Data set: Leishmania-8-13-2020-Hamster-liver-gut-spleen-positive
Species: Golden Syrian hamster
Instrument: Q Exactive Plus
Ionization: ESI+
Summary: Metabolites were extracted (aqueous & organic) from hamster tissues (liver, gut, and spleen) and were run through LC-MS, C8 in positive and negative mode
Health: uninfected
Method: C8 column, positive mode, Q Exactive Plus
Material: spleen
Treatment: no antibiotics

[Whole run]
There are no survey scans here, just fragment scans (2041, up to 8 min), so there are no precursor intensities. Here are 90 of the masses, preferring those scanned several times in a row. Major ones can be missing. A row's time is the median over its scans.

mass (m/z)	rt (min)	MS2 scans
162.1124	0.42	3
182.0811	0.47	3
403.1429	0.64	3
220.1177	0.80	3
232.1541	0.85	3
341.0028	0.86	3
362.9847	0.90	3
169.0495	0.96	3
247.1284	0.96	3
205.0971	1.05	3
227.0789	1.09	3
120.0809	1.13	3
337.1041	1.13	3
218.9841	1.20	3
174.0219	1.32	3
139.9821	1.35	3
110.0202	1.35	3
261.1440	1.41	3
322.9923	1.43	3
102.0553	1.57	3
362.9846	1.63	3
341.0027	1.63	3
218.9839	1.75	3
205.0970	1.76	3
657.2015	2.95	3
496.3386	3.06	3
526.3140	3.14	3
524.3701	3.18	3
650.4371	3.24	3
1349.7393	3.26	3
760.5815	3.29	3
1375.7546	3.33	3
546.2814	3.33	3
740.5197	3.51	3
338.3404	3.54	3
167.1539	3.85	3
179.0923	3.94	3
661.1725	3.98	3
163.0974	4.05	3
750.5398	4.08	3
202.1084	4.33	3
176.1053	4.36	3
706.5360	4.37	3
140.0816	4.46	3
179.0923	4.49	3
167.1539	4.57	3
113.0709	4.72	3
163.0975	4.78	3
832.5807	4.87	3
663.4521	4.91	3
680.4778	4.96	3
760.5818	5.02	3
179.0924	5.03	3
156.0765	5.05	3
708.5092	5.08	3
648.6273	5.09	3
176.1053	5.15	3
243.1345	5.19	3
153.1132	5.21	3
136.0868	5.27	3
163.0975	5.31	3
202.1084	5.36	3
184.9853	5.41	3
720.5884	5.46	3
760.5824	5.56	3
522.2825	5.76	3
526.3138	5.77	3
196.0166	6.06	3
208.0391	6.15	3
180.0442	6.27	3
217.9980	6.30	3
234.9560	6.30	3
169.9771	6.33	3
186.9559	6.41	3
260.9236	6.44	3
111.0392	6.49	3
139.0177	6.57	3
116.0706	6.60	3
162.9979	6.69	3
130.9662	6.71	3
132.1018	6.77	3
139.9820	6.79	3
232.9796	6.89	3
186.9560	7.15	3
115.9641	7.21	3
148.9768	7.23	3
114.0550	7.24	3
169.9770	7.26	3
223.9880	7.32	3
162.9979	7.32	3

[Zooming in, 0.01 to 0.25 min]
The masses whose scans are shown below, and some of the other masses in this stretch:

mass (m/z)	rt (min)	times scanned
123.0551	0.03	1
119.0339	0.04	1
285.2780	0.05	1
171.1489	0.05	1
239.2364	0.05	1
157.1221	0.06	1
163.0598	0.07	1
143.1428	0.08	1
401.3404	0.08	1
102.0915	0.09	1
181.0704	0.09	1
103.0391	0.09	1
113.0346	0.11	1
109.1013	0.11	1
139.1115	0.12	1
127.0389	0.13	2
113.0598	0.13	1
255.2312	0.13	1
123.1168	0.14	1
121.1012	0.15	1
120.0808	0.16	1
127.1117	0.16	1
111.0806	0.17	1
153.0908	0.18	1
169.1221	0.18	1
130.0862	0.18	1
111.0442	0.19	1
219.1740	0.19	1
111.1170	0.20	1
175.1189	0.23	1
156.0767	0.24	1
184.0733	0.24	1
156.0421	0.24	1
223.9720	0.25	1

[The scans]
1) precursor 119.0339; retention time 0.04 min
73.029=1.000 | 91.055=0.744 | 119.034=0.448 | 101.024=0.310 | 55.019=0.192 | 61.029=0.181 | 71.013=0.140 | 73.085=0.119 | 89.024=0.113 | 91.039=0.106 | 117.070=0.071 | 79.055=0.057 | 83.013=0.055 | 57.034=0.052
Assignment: C4H7O4+; most likely C4H6O4 as [M+H]+. No structure assigned.

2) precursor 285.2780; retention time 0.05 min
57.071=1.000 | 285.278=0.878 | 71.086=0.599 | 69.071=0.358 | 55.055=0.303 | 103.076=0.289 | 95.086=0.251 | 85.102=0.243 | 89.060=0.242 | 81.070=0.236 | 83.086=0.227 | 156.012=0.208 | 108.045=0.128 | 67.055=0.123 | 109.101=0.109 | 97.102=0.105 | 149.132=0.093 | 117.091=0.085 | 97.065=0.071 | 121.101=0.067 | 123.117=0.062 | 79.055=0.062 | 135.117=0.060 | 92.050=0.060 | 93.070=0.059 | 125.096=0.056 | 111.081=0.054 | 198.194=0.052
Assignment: [M+H]+ of C18H36O2; a weak lead is stearic acid, CCCCCCCCCCCCCCCCCC(=O)O or something close to it.

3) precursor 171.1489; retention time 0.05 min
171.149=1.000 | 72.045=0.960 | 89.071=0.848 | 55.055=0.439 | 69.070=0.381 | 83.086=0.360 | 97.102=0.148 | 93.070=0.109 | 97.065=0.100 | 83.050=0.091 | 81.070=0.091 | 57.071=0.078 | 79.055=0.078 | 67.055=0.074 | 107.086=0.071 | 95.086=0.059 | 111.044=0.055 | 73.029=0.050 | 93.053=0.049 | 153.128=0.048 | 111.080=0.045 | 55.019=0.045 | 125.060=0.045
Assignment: C9H19N2O+; most likely C9H18N2O as [M+H]+. No structure assigned.
Chance of each structure for C9H18N2O [M+H]+: 3-Cyclohexyl-1,1-dimethylurea, CN(C)C(=O)NC1CCCCC1 (33%); none of these (67%)

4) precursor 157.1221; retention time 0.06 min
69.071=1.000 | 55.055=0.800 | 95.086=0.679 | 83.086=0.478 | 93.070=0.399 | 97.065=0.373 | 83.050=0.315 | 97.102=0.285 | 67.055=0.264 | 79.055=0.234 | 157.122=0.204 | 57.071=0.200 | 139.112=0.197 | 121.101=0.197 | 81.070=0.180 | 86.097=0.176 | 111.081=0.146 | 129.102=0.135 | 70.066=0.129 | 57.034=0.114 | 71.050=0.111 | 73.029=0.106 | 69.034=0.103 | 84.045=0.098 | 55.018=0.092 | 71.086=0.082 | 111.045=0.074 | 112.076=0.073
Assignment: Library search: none. No confident formula. Mass differences fit H2O to 139.112, 2 H2O to 121.101, C2H6O to 111.081, C2H4O2 to 97.102. By mass alone: 95.086 C7H11+, 83.086 C6H11+, 83.050 C5H7O+, 69.071 C5H9+, 55.055 C4H7+.

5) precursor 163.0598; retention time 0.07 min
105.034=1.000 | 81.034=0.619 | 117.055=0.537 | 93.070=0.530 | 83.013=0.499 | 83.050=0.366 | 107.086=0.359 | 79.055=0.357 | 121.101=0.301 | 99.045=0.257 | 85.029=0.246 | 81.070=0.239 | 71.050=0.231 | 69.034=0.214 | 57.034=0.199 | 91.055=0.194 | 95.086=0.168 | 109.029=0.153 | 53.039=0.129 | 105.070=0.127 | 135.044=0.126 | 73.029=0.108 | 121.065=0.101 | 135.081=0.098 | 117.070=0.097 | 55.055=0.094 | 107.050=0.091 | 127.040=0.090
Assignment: Composition C6H11O5+; not identified further.

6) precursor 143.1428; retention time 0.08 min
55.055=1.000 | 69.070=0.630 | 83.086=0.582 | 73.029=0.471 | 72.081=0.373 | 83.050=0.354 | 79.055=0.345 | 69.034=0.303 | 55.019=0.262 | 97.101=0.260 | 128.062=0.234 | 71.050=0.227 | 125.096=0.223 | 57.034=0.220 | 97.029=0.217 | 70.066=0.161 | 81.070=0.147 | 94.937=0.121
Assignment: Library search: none. No confident formula. Mass differences fit C2H6O to 97.101. By mass alone: 97.101 C7H13+, 83.086 C6H11+, 72.081 C4H10N+, 69.070 C5H9+, 55.055 C4H7+.

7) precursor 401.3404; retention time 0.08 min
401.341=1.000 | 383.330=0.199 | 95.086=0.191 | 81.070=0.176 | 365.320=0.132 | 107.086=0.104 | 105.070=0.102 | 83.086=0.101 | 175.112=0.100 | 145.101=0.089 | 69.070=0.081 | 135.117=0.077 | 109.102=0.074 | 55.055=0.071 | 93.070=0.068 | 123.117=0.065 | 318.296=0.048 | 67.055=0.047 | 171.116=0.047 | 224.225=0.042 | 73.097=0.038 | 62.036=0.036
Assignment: Likely 7-Oxocholesterol, CC(C)CCCC(C)C1CCC2C3C(=O)C=C4CC(O)CCC4(C)C3CCC12C or a close isomer (C27H44O2, [M+H]+).
Chance of each structure for C27H44O2 [M+H]+: 7-Oxocholesterol, CC(C)CCCC(C)C1CCC2C3C(=O)C=C4CC(O)CCC4(C)C3CCC12C (22%); CC(C)CCCC(C)C1CCC2C3C(=O)C4OC45CCCCC5(C)C3CCC12C (6%); 7-Dehydrocholesterol 5,6-oxide, CC(C)CCCC(C)C1CCC2C3=CC4OC45CC(O)CCC5(C)C3CCC21C (4%); none of these (68%)

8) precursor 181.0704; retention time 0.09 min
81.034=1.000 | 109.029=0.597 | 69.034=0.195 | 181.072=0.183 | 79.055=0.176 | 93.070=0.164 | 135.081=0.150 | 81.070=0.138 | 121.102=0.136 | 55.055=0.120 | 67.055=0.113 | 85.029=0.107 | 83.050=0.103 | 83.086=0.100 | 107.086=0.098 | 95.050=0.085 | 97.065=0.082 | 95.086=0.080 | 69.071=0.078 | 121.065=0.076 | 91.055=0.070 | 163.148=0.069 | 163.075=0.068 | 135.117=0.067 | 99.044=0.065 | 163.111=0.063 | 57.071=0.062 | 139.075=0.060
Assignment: [M+H]+ of C6H12O6; a weak lead is myo-Inositol, OC1C(O)C(O)C(O)C(O)C1O or something close to it.

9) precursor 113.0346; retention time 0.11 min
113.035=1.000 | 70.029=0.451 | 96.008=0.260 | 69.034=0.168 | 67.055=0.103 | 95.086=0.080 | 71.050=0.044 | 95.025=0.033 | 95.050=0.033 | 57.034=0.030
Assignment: Fragments: 96.008 C4H2NO2+, 95.025 C4H3N2O+, 70.029 C3H4NO+, 57.034 C3H5O+. [M+H]+ of C4H4N2O2; best candidate, uncertain: Uracil, O=c1cc[nH]c(=O)[nH]1.
Chance of each structure for C4H4N2O2 [M+H]+: Uracil, O=c1cc[nH]c(=O)[nH]1 (69%); none of these (31%)

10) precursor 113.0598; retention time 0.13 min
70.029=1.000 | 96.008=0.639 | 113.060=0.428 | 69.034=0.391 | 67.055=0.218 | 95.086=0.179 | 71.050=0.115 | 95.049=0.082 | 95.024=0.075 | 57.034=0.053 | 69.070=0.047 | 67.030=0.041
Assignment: C6H9O2+; most likely C6H8O2 as [M+H]+. No structure assigned.

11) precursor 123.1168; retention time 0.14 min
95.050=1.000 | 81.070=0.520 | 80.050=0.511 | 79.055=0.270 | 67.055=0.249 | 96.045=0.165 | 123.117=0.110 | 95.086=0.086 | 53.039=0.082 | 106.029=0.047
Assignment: Composition C9H15+; not identified further.

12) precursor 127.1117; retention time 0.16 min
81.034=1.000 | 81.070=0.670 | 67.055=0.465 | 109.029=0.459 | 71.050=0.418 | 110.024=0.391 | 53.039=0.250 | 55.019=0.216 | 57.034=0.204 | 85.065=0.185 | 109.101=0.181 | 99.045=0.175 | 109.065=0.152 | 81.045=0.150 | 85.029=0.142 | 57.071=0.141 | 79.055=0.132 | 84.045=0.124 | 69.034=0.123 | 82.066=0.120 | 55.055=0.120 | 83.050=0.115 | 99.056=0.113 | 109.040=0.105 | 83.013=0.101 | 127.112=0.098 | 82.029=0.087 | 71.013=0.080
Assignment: Assigned product ions: 81.070 C6H9+, 71.050 C4H7O+, 67.055 C5H7+, 53.039 C4H5+. C8H15O+; most likely C8H14O as [M+H]+. No structure assigned.
Chance of each structure for C8H14O [M+H]+: Oct-1-en-3-one, C=CC(=O)CCCCC (27%); 3-ethenylhex-1-en-3-ol, C=CC(O)(C=C)CCC (5%); octa-1,5-dien-4-ol, C=CCC(O)C=CCC (4%); 4-methylhepta-1,6-dien-4-ol, C=CCC(C)(O)CC=C (4%); none of these (60%)

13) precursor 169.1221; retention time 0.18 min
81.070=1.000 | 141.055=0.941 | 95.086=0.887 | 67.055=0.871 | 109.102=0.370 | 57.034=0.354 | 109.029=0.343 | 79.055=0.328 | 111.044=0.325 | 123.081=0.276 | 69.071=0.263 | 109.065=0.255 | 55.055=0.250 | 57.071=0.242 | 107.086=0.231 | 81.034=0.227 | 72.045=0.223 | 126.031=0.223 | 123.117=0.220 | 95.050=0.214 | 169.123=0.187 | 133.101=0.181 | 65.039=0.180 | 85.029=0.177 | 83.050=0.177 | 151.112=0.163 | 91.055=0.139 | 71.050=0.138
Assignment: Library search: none. No confident formula. Mass differences fit 2 H2O to 133.101, CH2O2 to 123.117, C2H6O to 123.081, C2H4O2 to 109.102. By mass alone: 109.102 C8H13+, 95.086 C7H11+, 81.070 C6H9+, 67.055 C5H7+, 57.034 C3H5O+.

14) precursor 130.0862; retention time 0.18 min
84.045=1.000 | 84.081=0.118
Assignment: [M+H]+ of C6H11NO2; best candidate, uncertain: Pipecolic acid, O=C(O)C1CCCCN1.
Chance of each structure for C6H11NO2 [M+H]+: Pipecolic acid, O=C(O)C1CCCCN1 (65%); none of these (35%)

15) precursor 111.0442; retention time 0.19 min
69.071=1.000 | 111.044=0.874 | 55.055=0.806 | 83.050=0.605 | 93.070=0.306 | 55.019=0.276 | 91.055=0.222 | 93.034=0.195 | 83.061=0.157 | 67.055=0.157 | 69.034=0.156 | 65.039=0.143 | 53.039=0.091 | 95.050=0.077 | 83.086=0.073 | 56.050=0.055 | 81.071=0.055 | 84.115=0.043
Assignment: Assigned product ions: 83.050 C5H7O+, 55.055 C4H7+. C6H7O2+; most likely C6H6O2 as [M+H]+. No structure assigned.

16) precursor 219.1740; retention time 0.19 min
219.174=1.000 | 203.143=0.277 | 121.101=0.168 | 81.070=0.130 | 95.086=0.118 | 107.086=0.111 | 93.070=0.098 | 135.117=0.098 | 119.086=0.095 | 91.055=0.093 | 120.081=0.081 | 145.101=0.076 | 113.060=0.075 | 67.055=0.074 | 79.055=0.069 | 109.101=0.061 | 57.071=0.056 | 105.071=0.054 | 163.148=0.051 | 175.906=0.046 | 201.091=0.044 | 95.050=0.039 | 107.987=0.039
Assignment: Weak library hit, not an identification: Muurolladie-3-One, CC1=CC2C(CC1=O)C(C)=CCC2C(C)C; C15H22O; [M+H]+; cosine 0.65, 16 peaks. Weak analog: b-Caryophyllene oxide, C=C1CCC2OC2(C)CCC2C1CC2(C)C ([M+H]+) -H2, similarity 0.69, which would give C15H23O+. Candidate ion formulas, none certain: C15H23O+, score 0.82. By mass alone: 121.101 C9H13+, 107.086 C8H11+, 95.086 C7H11+, 93.070 C7H9+, 81.070 C6H9+.

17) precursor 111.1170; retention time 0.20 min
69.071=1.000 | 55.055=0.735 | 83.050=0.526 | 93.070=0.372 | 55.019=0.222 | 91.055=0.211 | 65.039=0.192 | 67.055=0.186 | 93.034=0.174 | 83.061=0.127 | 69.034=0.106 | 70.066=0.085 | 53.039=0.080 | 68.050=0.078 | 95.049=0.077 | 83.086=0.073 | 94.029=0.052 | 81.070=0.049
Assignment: Composition C8H15+; not identified further.

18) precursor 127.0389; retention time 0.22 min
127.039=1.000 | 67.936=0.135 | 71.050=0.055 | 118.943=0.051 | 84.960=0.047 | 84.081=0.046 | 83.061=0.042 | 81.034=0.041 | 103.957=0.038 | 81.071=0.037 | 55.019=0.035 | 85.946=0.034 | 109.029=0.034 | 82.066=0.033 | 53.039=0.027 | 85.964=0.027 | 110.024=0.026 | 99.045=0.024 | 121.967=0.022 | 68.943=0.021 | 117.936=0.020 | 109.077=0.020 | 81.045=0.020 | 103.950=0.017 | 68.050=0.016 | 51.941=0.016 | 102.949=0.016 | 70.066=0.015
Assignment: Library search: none. No confident formula. Mass differences fit H2O to 109.029, CO to 99.045, CH2O2 to 81.034, C2H2O3 to 53.039. By mass alone: 109.029 C6H5O2+, 81.034 C5H5O+, 71.050 C4H7O+, 55.019 C3H3O+, 53.039 C4H5+.

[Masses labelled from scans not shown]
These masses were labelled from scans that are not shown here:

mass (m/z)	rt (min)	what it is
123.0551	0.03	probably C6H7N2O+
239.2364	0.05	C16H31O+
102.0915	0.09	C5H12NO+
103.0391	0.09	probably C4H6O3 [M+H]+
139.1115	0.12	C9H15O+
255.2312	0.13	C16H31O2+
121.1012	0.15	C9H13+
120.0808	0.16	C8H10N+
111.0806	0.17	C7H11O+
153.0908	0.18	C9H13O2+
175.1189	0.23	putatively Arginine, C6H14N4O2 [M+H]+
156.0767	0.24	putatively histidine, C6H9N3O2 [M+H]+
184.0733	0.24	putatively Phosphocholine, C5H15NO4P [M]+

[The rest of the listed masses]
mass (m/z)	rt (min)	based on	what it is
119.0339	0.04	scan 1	probably C4H6O4 [M+H]+
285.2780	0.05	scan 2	tentatively stearic acid or an isomer, C18H36O2 [M+H]+
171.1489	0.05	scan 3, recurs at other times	probably C9H18N2O [M+H]+ (perhaps background, or a peak's tail)
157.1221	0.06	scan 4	unknown
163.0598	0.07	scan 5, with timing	probably [M+H-H2O]+ of the molecule that gives 181.0704 (tentatively myo-Inositol or an isomer)
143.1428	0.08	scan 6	unknown
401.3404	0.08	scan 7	likely 7-Oxocholesterol or an isomer, C27H44O2 [M+H]+
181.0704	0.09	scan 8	tentatively myo-Inositol or an isomer, C6H12O6 [M+H]+
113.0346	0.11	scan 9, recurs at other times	tentatively Uracil, C4H4N2O2 [M+H]+ (perhaps background, or a peak's tail)
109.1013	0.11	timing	probably [M+H-H2O]+ of the molecule that gives 127.1117 (C8H14O)
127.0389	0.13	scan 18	unknown
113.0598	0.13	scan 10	probably C6H8O2 [M+H]+
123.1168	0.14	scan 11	probably C9H15+
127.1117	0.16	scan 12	probably C8H14O [M+H]+
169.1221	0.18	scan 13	unknown
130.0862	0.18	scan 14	tentatively Pipecolic acid, C6H11NO2 [M+H]+
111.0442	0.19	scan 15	probably C6H6O2 [M+H]+
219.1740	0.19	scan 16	unknown
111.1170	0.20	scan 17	probably C8H15+
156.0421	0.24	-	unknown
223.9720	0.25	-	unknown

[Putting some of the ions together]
- At 0.09 min, 2 masses probably come from one molecule, tentatively myo-Inositol or an isomer (C6H12O6): 181.0704 [M+H]+ and 163.0598 [M+H-H2O]+.
- At 0.16 min, 2 masses probably come from one molecule, C8H14O: 127.1117 [M+H]+ and 109.1013 [M+H-H2O]+.